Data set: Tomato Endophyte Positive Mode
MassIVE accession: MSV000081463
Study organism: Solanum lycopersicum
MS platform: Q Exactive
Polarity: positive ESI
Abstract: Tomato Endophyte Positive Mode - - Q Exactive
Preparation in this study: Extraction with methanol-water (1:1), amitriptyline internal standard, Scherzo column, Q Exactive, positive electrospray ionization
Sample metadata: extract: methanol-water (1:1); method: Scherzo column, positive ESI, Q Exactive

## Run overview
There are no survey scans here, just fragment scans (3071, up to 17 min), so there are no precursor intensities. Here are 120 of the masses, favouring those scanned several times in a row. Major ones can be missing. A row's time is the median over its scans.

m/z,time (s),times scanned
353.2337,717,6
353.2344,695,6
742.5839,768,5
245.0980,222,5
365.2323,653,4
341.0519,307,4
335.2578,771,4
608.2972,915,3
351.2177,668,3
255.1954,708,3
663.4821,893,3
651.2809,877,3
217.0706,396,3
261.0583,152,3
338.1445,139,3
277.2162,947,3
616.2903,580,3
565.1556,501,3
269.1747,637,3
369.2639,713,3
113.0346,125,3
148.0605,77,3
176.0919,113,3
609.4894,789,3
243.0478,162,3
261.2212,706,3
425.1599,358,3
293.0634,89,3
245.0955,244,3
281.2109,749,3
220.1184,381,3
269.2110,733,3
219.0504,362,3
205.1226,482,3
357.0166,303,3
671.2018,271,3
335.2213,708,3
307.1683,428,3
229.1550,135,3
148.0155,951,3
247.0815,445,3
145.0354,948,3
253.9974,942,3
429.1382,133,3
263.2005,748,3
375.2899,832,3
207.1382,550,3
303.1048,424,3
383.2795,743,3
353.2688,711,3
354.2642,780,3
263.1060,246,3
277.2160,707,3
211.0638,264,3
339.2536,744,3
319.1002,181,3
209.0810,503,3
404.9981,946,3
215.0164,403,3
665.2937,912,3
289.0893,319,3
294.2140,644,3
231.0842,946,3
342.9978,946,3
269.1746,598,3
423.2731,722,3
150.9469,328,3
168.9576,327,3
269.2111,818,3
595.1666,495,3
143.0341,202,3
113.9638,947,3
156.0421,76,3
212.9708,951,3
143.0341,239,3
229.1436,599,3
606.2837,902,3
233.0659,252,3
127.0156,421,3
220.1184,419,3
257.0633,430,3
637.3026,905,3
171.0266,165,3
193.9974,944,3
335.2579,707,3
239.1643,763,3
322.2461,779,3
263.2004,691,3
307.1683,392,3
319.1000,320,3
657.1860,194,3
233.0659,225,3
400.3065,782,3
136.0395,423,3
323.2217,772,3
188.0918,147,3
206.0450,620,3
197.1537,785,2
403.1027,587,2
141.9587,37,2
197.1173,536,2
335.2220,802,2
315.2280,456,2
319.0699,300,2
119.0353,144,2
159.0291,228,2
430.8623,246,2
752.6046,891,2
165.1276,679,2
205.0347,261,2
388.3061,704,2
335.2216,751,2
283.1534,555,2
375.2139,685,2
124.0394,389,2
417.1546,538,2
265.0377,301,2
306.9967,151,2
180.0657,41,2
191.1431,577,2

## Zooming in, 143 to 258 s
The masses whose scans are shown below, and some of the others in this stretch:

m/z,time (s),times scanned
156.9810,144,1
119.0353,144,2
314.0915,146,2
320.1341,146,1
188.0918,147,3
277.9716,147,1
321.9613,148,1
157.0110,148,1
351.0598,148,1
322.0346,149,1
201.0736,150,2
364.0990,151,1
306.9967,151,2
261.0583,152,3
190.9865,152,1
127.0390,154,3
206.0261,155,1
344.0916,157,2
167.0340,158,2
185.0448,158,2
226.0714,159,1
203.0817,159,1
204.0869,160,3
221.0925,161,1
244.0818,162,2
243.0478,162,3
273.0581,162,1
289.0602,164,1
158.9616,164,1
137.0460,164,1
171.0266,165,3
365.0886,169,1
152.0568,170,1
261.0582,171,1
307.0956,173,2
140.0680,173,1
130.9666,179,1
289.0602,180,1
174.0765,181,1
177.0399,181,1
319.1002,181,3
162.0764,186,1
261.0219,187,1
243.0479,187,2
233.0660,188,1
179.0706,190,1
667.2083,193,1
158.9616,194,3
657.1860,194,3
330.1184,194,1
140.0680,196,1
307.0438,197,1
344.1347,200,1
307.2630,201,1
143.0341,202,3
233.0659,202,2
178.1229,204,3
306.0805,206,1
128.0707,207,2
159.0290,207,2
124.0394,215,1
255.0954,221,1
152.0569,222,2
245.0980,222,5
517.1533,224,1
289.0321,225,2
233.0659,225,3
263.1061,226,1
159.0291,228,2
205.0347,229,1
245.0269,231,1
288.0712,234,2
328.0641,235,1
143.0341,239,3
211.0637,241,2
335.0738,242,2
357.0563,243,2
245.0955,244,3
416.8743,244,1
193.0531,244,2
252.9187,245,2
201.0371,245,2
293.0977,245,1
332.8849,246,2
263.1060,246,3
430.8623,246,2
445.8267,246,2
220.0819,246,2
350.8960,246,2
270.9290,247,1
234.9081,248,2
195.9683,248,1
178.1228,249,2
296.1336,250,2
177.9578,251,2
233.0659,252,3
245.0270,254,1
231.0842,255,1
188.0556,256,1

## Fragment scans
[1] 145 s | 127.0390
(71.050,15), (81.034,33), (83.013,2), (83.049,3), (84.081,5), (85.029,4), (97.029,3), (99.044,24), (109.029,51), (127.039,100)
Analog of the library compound (Cc1cc(O)c(C)o1); mass difference +13.9793, +O -H2. (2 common, 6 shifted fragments) Formula C6H6O3, [M+H]+. The link is tentative.
Assigned peaks: m/z 71.050 C4H7O+ loss of C2O2; m/z 81.034 C5H5O+ loss of CH2O2; m/z 83.013 C4H3O2+ loss of C2H4O; m/z 85.029 C4H5O2+ loss of C2H2O; m/z 99.044 C5H7O2+ loss of CO; m/z 109.029 C6H5O2+ loss of H2O; m/z 127.039 C6H7O3+ precursor

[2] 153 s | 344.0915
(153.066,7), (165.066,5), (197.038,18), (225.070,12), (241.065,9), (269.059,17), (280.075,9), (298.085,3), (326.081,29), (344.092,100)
C13H18N3O6S+; most likely C13H17N3O6S as [M+H]+. No structure assigned.
Assigned peaks: m/z 153.066 C7H9N2O2+ loss of C6H9NO4S; m/z 165.066 C8H9N2O2+ loss of C5H9NO4S; m/z 197.038 C8H9N2O2S+ loss of C5H9NO4; m/z 225.070 C10H13N2O2S+ loss of C3H5NO4; m/z 241.065 C10H13N2O3S+ loss of C3H5NO3; m/z 269.059 C11H13N2O4S+ loss of C2H5NO2; m/z 280.075 C12H14N3O3S+ loss of CH2O2 + H2O; m/z 298.085 C12H16N3O4S+ loss of CH2O2; m/z 326.081 C13H16N3O5S+ loss of H2O; m/z 344.092 C13H18N3O6S+ precursor

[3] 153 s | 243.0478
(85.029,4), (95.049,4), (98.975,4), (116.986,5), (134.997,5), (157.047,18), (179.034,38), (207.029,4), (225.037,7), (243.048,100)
Losses from the precursor: H2O to 225.037, C3H2O3 to 157.047. By mass alone: 85.029 C4H5O2+.

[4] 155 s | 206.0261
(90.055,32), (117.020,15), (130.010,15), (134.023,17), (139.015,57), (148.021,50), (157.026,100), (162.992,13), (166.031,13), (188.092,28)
No annotation.

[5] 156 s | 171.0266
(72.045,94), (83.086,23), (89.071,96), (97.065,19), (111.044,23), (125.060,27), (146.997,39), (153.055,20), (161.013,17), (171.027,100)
Ion formula probably C5H8NaO5+. This ion alone may not settle the call. Much of the strong signal is not assigned to this ion.

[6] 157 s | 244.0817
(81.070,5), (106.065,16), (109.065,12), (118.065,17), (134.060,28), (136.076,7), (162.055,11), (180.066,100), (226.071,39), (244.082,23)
C10H14NO6+; most likely C10H13NO6 as [M+H]+. No structure assigned. Class: Carboxylic acids and derivatives.
Assigned peaks: m/z 81.070 C6H9+ loss of C4H5NO6; m/z 106.065 C7H8N+ loss of C3H6O6; m/z 109.065 C7H9O+ loss of C3H5NO5; m/z 118.065 C8H8N+ loss of C2H6O6; m/z 134.060 C8H8NO+ loss of C2H6O5; m/z 136.076 C8H10NO+ loss of C2H4O5; m/z 162.055 C9H8NO2+; m/z 180.066 C9H10NO3+ loss of CH2O2 + H2O; m/z 226.071 C10H12NO5+ loss of H2O; m/z 244.082 C10H14NO6+ precursor

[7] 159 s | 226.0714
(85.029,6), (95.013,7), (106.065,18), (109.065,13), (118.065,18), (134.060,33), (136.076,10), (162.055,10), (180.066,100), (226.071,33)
Comes out with scan 6, and the two masses fit one molecule, C10H13NO6, as [M+H]+ there and [M+H-H2O]+ here. The ion is then C10H12NO5+.
Assigned peaks: m/z 85.029 C4H5O2+ loss of C6H7NO3; m/z 95.013 C5H3O2+ loss of C5H9NO3; m/z 106.065 C7H8N+ loss of C3H4O5; m/z 109.065 C7H9O+ loss of C3H3NO4; m/z 118.065 C8H8N+ loss of C2H4O5; m/z 134.060 C8H8NO+ loss of C2H4O4; m/z 136.076 C8H10NO+ loss of C2H2O4; m/z 162.055 C9H8NO2+ loss of CH2O2 + H2O; m/z 180.066 C9H10NO3+ loss of CH2O2; m/z 226.071 C10H12NO5+ precursor

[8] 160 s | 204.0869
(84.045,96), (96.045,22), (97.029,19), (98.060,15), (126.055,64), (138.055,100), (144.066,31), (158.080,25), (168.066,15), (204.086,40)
[M+H-H2O]+ of C8H15NO6; probably N-acetylglucosamine, CC(=O)NC1C(O)OC(CO)C(O)C1O or a near isomer. Class: Organooxygen compounds.
Possible structures for C8H15NO6 [M+H-H2O]+ (probability): N-acetylglucosamine, CC(=O)NC1C(O)OC(CO)C(O)C1O, p=0.44; N-Acetyl-D-Mannosamine, CC(=O)NC(C=O)C(O)C(O)C(O)CO, p=0.05; something else, p=0.51
Assigned peaks: m/z 84.045 C4H6NO+ loss of C4H8O4; m/z 96.045 C5H6NO+ loss of C3H8O4; m/z 97.029 C5H5O2+ loss of C3H9NO3; m/z 98.060 C5H8NO+ loss of C3H6O4; m/z 126.055 C6H8NO2+ loss of C2H6O3; m/z 138.055 C7H8NO2+; m/z 144.066 C6H10NO3+ loss of C2H4O2; m/z 168.066 C8H10NO3+ loss of 2 H2O; m/z 204.086 C8H14NO5+ precursor

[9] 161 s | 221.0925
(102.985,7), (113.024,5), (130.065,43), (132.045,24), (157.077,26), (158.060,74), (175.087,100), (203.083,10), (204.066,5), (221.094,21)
C11H13N2O3+; most likely C11H12N2O3 as [M+H]+. No structure assigned. Class: Indoles and derivatives.
Possible structures for C11H12N2O3 [M+H]+ (probability): Oxindolylalanine, NC(CC1C(=O)Nc2ccccc21)C(=O)O, p=0.37; O=C(O)C1CC2c3ccccc3NOC2N1, p=0.04; 2-(3-amino-2-oxo-3,4-dihydro-1H-quinolin-4-yl)acetic acid, NC1C(=O)Nc2ccccc2C1CC(=O)O, p=0.04; O=C(O)C1CC2(O)c3ccccc3NC2N1, p=0.03; something else, p=0.52
Assigned peaks: m/z 113.024 C5H5O3+ loss of C6H8N2; m/z 130.065 C9H8N+ loss of C2H5NO3; m/z 132.045 C8H6NO+ loss of C3H7NO2; m/z 157.077 C10H9N2+ loss of CH2O2 + H2O; m/z 158.060 C10H8NO+ loss of CH5NO2; m/z 175.087 C10H11N2O+ loss of CH2O2; m/z 203.083 C11H11N2O2+ loss of H2O; m/z 204.066 C11H10NO3+ loss of NH3; m/z 221.094 C11H13N2O3+ precursor

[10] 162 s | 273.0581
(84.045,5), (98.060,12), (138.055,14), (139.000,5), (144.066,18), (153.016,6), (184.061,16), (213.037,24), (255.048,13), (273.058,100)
Losses from the precursor: H2O to 255.048, C2H4O2 to 213.037. By mass alone: 98.060 C5H8NO+, 84.045 C4H6NO+. Commonly read as 84.045 (glutamate or glutamine fragment), though other structures fit.

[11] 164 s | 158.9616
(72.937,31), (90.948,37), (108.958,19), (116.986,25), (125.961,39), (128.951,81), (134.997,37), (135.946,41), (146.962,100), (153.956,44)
Likely salt cluster ion.

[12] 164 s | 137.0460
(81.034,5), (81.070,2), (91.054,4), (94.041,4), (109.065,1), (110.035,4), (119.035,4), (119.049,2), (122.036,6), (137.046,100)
C5H5N4O+; most likely C5H4N4O as [M+H]+. No structure assigned.

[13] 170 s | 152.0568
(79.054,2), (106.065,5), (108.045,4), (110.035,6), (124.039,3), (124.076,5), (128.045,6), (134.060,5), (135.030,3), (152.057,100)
Composition C5H6N5O+; not identified further.

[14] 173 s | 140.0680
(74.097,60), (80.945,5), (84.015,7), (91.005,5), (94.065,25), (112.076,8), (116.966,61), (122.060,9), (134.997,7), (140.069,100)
Likely inorganic or metal-containing ion. This scan alone may not settle the call.

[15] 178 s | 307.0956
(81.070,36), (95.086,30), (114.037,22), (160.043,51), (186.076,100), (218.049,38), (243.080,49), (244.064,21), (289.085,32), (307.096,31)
Ion formula probably C11H19N2O6S+.
Assigned peaks: m/z 81.070 C6H9+; m/z 95.086 C7H11+; m/z 114.037 C5H8NS+ loss of C6H11NO6; m/z 160.043 C6H10NO2S+ loss of C5H9NO4; m/z 186.076 C8H12NO4+ loss of C3H7NO2S; m/z 218.049 C8H12NO4S+ loss of C3H7NO2; m/z 243.080 C10H15N2O3S+ loss of CH2O2 + H2O; m/z 244.064 C10H14NO4S+ loss of CH5NO2; m/z 289.085 C11H17N2O5S+ loss of H2O; m/z 307.096 C11H19N2O6S+ precursor

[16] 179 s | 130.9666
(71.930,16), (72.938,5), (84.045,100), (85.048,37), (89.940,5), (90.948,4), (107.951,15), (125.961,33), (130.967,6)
Reads as iron adduct ion (FeC2H5NO2+).

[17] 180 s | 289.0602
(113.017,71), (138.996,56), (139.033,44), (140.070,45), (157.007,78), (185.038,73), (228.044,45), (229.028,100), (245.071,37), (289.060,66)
C9H13N4O5S+; most likely C9H12N4O5S as [M+H]+. No structure assigned.
Assigned peaks: m/z 113.017 C4H5N2S+ loss of C5H8N2O5; m/z 138.996 C5H3N2OS+ loss of C4H10N2O4; m/z 139.033 C6H7N2S+ loss of C3H6N2O5; m/z 140.070 C5H8N4O+•; m/z 157.007 C5H5N2O2S+ loss of C4H8N2O3; m/z 185.038 C7H9N2O2S+ loss of C2H4N2O3; m/z 228.044 C8H10N3O3S+ loss of CH3NO2; m/z 229.028 C8H9N2O4S+ loss of CH4N2O; m/z 245.071 C8H13N4O3S+ loss of CO2; m/z 289.060 C9H13N4O5S+ precursor

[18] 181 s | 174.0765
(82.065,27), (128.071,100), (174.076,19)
C7H12NO4+; most likely C7H11NO4 as [M+H]+. No structure assigned. Class: Carboxylic acids and derivatives.
Assigned peaks: m/z 82.065 C5H8N+ loss of C2H4O4; m/z 128.071 C6H10NO2+ loss of CH2O2; m/z 174.076 C7H12NO4+ precursor

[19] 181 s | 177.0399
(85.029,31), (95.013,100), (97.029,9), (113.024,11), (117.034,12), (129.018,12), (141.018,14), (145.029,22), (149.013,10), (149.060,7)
[M+H]+ of C6H8O6; probably Ascorbic acid, O=C1OC(C(O)CO)C(O)=C1O or a near isomer. Class: Dihydrofurans.
Possible structures for C6H8O6 [M+H]+ (probability): Ascorbic acid, O=C1OC(C(O)CO)C(O)=C1O, p=0.42; 3,4,5-trihydroxy-2-(hydroxymethyl)-2,3-dihydropyran-6-one, O=C1OC(CO)C(O)C(O)=C1O, p=0.04; something else, p=0.54
Assigned peaks: m/z 85.029 C4H5O2+ loss of C2H4O4; m/z 95.013 C5H3O2+; m/z 97.029 C5H5O2+ loss of CH4O4; m/z 113.024 C5H5O3+ loss of CH2O2 + H2O; m/z 129.018 C5H5O4+ loss of CH4O2; m/z 141.018 C6H5O4+ loss of 2 H2O

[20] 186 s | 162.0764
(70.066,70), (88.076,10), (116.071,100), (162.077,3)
C6H12NO4+; most likely C6H11NO4 as [M+H]+. No structure assigned. Class: Carboxylic acids and derivatives.
Assigned peaks: m/z 70.066 C4H8N+ loss of C2H4O4; m/z 88.076 C4H10NO+ loss of C2H2O3; m/z 116.071 C5H10NO2+ loss of CH2O2; m/z 162.077 C6H12NO4+ precursor

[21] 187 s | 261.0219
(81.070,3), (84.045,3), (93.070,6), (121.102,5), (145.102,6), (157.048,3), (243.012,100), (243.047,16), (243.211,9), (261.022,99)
C7H10NaO9+; most likely C7H10O9 as [M+Na]+. No structure assigned.
Assigned peaks: m/z 243.012 C7H8NaO8+ loss of H2O; m/z 261.022 C7H10NaO9+ precursor

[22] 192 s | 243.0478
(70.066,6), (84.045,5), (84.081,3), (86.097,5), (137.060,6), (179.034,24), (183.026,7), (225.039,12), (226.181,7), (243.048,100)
Losses from the precursor: C2H4O2 to 183.026. By mass alone: 84.045 C4H6NO+. Commonly read as 84.045 (glutamate or glutamine fragment), though other structures fit.

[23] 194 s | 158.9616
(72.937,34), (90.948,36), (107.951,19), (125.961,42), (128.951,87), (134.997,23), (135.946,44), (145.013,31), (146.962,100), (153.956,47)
Likely salt cluster ion.

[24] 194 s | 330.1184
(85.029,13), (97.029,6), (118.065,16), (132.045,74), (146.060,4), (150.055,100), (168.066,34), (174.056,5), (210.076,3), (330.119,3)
[M+H]+ of C14H19NO8; a weak lead is Lithospermoside, N#CC=C1C=CC(O)C(O)C1OC1OC(CO)C(O)C(O)C1O or something close to it.
Possible structures for C14H19NO8 [M+H]+ (probability): Lithospermoside, N#CC=C1C=CC(O)C(O)C1OC1OC(CO)C(O)C(O)C1O, p=0.19; something else, p=0.81
Assigned peaks: m/z 85.029 C4H5O2+; m/z 97.029 C5H5O2+; m/z 118.065 C8H8N+; m/z 132.045 C8H6NO+ loss of C6H14O7; m/z 146.060 C9H8NO+ loss of C5H12O7; m/z 150.055 C8H8NO2+ loss of C6H12O6; m/z 168.066 C8H10NO3+ loss of C6H10O5; m/z 174.056 C10H8NO2+; m/z 330.119 C14H20NO8+ precursor

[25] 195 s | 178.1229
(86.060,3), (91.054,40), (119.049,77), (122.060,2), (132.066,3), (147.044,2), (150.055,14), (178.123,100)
Composition C11H16NO+; not identified further.
Assigned peaks: m/z 86.060 C4H8NO+ loss of C7H8; m/z 91.054 C7H7+ loss of C4H9NO; m/z 119.049 C8H7O+ loss of C3H9N; m/z 178.123 C11H16NO+ precursor

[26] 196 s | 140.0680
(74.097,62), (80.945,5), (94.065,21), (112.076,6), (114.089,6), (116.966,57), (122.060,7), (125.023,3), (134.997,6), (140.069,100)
Likely inorganic or metal-containing ion. This scan alone may not settle the call.

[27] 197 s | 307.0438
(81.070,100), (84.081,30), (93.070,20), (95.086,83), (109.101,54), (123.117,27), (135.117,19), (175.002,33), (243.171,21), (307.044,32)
[M+K]+ of C10H12N4O5; best candidate, uncertain: Inosine, O=c1nc[nH]c2c1ncn2C1OC(CO)C(O)C1O. This ion alone may not settle the call.
Assigned peaks: m/z 81.070 C6H9+; m/z 84.081 C5H10N+; m/z 93.070 C7H9+; m/z 95.086 C7H11+; m/z 175.002 C5H4KN4O+ loss of C5H8O4; m/z 307.044 C10H12KN4O5+ precursor

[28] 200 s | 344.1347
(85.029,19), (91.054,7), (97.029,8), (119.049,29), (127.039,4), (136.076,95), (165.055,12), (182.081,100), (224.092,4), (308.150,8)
Composition C15H22NO8+; not identified further. Class: Carboxylic acids and derivatives.
Assigned peaks: m/z 85.029 C4H5O2+; m/z 91.054 C7H7+; m/z 97.029 C5H5O2+; m/z 119.049 C8H7O+; m/z 136.076 C8H10NO+; m/z 165.055 C9H9O3+ loss of C6H13NO5; m/z 182.081 C9H12NO3+ loss of C6H10O5

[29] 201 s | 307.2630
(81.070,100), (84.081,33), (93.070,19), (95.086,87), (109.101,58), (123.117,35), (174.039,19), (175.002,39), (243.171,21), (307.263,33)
By mass alone: 123.117 C9H15+, 109.101 C8H13+, 95.086 C7H11+, 93.070 C7H9+, 84.081 C5H10N+, 81.070 C6H9+. Commonly read as 84.081 (lysine or pipecolate immonium), though other structures fit.

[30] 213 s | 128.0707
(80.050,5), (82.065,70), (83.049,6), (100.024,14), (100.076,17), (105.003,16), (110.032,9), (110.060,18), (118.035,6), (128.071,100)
Composition C6H10NO2+; not identified further.
Assigned peaks: m/z 80.050 C5H6N+ loss of CH4O2; m/z 82.065 C5H8N+ loss of CH2O2; m/z 83.049 C5H7O+ loss of CH3NO; m/z 100.076 C5H10NO+ loss of CO; m/z 110.060 C6H8NO+ loss of H2O; m/z 128.071 C6H10NO2+ precursor

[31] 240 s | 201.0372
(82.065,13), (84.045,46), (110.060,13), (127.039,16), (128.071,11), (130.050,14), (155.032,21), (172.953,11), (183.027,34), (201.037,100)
Losses from the precursor: H2O to 183.027, CH2O2 to 155.032.

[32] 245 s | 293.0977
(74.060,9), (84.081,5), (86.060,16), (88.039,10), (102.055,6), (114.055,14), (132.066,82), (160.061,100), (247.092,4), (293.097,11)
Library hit: EDTA; C10H16N2O8; [M+H]+; O=C(O)CN(CCN(CC(=O)O)CC(=O)O)CC(=O)O. Belongs to Organic acids and derivatives > Carboxylic acids and derivatives.
Assigned peaks: m/z 74.060 C3H8NO+; m/z 86.060 C4H8NO+; m/z 88.039 C3H6NO2+; m/z 102.055 C4H8NO2+ loss of C6H9NO6; m/z 114.055 C5H8NO2+ loss of C5H9NO6; m/z 132.066 C5H10NO3+ loss of C5H7NO5; m/z 160.061 C6H10NO4+ from *CCN(CC(=O)O)CC(=O)O; m/z 247.092 C9H15N2O6+ loss of CH2O2; m/z 293.097 C10H17N2O8+ precursor

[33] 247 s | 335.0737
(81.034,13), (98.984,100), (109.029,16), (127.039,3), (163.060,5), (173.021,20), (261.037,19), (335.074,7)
C9H20O11P+; most likely C9H19O11P as [M+H]+. No structure assigned. Class: Glycerophospholipids.
Possible structures for C9H19O11P [M+H]+ (probability): Glycerylphosphoinositol, O=P(O)(OCC(O)CO)OC1C(O)C(O)C(O)C(O)C1O, p=0.39; O=P(O)(OCC(O)CO)OC1OC(CO)C(O)C(O)C1O, p=0.04; O=P(O)(OC(CO)CO)OC1C(O)C(O)C(O)C(O)C1O (in silico), p=0.03; something else, p=0.54
Assigned peaks: m/z 81.034 C5H5O+; m/z 98.984 H4O4P+; m/z 109.029 C6H5O2+; m/z 163.060 C6H11O5+ loss of C3H9O6P; m/z 173.021 C3H10O6P+ loss of C6H10O5; m/z 261.037 C6H14O9P+ loss of C3H6O2; m/z 335.074 C9H20O11P+ precursor

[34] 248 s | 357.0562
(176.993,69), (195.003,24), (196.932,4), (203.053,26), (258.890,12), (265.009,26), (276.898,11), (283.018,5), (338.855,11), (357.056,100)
Comes out with scan 33, and the two masses fit one molecule, C9H19O11P, as [M+H]+ there and [M+Na]+ here. That would make the ion C9H19NaO11P+.
Possible structures for C9H19O11P [M+Na]+ (probability): Glycerylphosphoinositol, O=P(O)(OCC(O)CO)OC1C(O)C(O)C(O)C(O)C1O, p=0.40; O=P(O)(OC(CO)CO)OC1C(O)C(O)C(O)C(O)C1O (in silico), p=0.05; O=P(O)(OCC(O)CO)OC1OC(CO)C(O)C(O)C1O, p=0.04; something else, p=0.51
Assigned peaks: m/z 176.993 C3H7NaO5P+ loss of C6H12O6; m/z 195.003 C3H9NaO6P+ loss of C6H10O5; m/z 203.053 C6H12NaO6+ loss of C3H7O5P; m/z 265.009 C6H11NaO8P+ loss of C3H8O3; m/z 283.018 C6H13NaO9P+ loss of C3H6O2; m/z 357.056 C9H19NaO11P+ precursor

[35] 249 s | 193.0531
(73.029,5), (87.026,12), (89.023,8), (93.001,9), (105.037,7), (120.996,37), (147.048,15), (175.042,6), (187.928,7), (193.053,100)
Composition C7H13O4S+; not identified further. This ion alone may not settle the call.
Assigned peaks: m/z 73.029 C3H5O2+ loss of C4H8O2S; m/z 87.026 C4H7S+ loss of C3H6O4; m/z 89.023 C3H5O3+ loss of C4H8OS; m/z 93.001 C2H5O2S+ loss of C5H8O2; m/z 105.037 C4H9OS+ loss of C3H4O3; m/z 120.996 C3H5O3S+ loss of C4H8O; m/z 147.048 C6H11O2S+ loss of CH2O2; m/z 175.042 C7H11O3S+ loss of H2O; m/z 193.053 C7H13O4S+ precursor

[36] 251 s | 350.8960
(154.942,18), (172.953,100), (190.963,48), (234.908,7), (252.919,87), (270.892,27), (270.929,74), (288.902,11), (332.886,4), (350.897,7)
Likely inorganic or metal-containing ion.

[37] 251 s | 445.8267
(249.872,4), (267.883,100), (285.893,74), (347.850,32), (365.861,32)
Likely inorganic or metal-containing ion.

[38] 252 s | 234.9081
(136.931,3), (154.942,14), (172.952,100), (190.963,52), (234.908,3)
Likely inorganic or metal-containing ion.

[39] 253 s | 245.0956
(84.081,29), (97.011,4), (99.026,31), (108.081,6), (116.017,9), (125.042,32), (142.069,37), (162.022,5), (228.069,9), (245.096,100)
Composition C10H17N2O3S+; not identified further. Class: Carboxylic acids and derivatives.
Assigned peaks: m/z 84.081 C5H10N+ loss of C5H7NO3S; m/z 97.011 C5H5S+ loss of C5H12N2O3; m/z 99.026 C5H7S+ loss of C5H10N2O3; m/z 108.081 C7H10N+ loss of C3H7NO3S; m/z 116.017 C4H6NOS+ loss of C6H11NO2; m/z 125.042 C7H9S+ loss of C3H8N2O3; m/z 142.069 C7H12NS+ loss of C3H5NO3; m/z 162.022 C5H8NO3S+ loss of C5H9N; m/z 228.069 C10H14NO3S+ loss of NH3; m/z 245.096 C10H17N2O3S+ precursor

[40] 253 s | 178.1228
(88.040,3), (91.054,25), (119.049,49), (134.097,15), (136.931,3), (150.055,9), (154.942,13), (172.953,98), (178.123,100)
Ion formula probably C11H16NO+.

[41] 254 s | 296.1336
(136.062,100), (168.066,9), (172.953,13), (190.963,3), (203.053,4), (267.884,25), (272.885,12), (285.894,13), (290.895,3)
By mass alone: 168.066 C8H10NO3+, 136.062 C5H6N5+. Commonly read as 136.062 (protonated adenine), though other structures fit.

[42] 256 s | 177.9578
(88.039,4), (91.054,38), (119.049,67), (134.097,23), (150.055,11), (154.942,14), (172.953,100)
No annotation.

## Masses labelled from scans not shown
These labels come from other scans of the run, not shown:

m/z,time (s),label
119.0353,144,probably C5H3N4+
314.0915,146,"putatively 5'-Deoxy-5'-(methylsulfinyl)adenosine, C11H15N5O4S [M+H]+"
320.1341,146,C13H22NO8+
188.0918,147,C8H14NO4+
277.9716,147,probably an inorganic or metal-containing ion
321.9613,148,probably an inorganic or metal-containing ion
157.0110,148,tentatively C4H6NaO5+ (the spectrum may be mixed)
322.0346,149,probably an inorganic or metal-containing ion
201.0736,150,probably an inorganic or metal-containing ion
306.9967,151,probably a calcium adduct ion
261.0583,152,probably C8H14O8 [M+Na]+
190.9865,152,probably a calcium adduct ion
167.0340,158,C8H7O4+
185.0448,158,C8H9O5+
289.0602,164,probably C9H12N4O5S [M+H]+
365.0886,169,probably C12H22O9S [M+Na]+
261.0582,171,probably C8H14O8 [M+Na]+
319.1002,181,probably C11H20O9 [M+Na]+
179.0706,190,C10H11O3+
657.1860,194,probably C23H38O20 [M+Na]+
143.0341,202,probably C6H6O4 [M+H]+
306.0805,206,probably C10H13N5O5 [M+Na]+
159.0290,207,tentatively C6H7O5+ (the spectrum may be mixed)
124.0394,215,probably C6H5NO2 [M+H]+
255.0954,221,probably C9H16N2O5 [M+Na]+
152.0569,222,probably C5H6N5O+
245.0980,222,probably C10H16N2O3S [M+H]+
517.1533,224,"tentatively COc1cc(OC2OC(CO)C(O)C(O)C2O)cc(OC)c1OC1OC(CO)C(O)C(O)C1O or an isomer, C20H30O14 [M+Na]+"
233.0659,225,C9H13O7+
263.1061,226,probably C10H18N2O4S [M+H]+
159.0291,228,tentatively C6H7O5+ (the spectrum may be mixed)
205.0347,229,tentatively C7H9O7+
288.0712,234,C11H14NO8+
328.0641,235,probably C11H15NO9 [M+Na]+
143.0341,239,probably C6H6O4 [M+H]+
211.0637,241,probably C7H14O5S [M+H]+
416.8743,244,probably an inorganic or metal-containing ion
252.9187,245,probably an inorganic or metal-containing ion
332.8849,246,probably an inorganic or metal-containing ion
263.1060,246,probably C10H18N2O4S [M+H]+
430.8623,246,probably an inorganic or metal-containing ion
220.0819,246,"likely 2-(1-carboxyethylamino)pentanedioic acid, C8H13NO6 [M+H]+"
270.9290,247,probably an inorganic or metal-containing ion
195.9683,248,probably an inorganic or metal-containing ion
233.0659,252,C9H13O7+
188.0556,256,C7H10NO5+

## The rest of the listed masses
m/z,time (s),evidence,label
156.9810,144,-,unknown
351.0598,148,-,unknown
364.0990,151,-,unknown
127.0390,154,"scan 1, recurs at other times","probably C6H6O3 [M+H]+ (perhaps background, or a peak's tail)"
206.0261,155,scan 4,unknown
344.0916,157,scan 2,probably C13H17N3O6S [M+H]+
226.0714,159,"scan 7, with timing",probably [M+H-H2O]+ of the molecule that gives 244.0818 (C10H13NO6)
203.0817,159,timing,probably [M+H-H2O]+ of the molecule that gives 221.0925 (C11H12N2O3)
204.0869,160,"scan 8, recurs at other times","likely N-acetylglucosamine or an isomer, C8H15NO6 [M+H-H2O]+ (perhaps background, or a peak's tail)"
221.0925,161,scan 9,probably C11H12N2O3 [M+H]+
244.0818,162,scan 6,probably C10H13NO6 [M+H]+
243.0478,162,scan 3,unknown
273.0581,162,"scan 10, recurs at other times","unknown (perhaps background, or a peak's tail)"
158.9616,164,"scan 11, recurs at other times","probably a salt cluster ion (perhaps background, or a peak's tail)"
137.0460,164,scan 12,probably C5H4N4O [M+H]+
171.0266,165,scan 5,tentatively C5H8NaO5+ (the spectrum may be mixed)
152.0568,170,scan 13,probably C5H6N5O+
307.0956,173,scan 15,tentatively C11H19N2O6S+
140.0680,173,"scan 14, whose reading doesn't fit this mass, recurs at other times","unknown (perhaps background, or a peak's tail)"
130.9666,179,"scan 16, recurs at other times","probably an iron adduct ion (perhaps background, or a peak's tail)"
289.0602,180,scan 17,probably C9H12N4O5S [M+H]+
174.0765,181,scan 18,probably C7H11NO4 [M+H]+
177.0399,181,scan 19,"likely Ascorbic acid or an isomer, C6H8O6 [M+H]+"
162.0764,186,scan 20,probably C6H11NO4 [M+H]+
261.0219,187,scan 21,probably C7H10O9 [M+Na]+
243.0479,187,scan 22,unknown
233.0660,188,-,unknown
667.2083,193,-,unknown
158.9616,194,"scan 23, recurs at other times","probably a salt cluster ion (perhaps background, or a peak's tail)"
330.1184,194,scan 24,"tentatively Lithospermoside or an isomer, C14H19NO8 [M+H]+"
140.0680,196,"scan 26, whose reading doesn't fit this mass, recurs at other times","unknown (perhaps background, or a peak's tail)"
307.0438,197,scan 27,"tentatively Inosine, C10H12N4O5 [M+K]+"
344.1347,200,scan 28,C15H22NO8+
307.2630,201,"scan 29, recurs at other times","unknown (perhaps background, or a peak's tail)"
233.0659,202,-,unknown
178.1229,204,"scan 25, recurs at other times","C11H16NO+ (perhaps background, or a peak's tail)"
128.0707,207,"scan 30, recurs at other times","C6H10NO2+ (perhaps background, or a peak's tail)"
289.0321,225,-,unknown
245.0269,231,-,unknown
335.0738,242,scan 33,probably C9H19O11P [M+H]+
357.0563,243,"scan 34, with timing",probably [M+Na]+ of the molecule that gives 335.0738 (C9H19O11P)
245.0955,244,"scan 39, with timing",probably [M+H-H2O]+ of the molecule that gives 263.1060 (C10H18N2O4S)
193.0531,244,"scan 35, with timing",probably [M+H-H2O]+ of the molecule that gives 211.0637 (C7H14O5S)
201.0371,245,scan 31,unknown
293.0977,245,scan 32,"putatively EDTA, C10H16N2O8 [M+H]+, usually a lab contaminant"
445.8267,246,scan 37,probably an inorganic or metal-containing ion
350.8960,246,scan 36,probably an inorganic or metal-containing ion
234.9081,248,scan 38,probably an inorganic or metal-containing ion
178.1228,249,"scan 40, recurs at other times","tentatively C11H16NO+ (perhaps background, or a peak's tail)"
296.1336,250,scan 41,unknown
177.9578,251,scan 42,unknown
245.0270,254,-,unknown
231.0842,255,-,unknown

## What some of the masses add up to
- At 161 s, 2 masses probably come from one molecule, C11H12N2O3: 221.0925 [M+H]+ and 203.0817 [M+H-H2O]+.
- At 162 s, 2 masses probably come from one molecule, C10H13NO6: 244.0818 [M+H]+ and 226.0714 [M+H-H2O]+.
- At 241 s, 2 masses probably come from one molecule, C7H14O5S: 211.0637 [M+H]+ and 193.0531 [M+H-H2O]+.
- At 242 s, 2 masses probably come from one molecule, C9H19O11P: 335.0738 [M+H]+ and 357.0563 [M+Na]+.
- At 246 s, 2 masses probably come from one molecule, C10H18N2O4S: 263.1060 [M+H]+ and 245.0955 [M+H-H2O]+.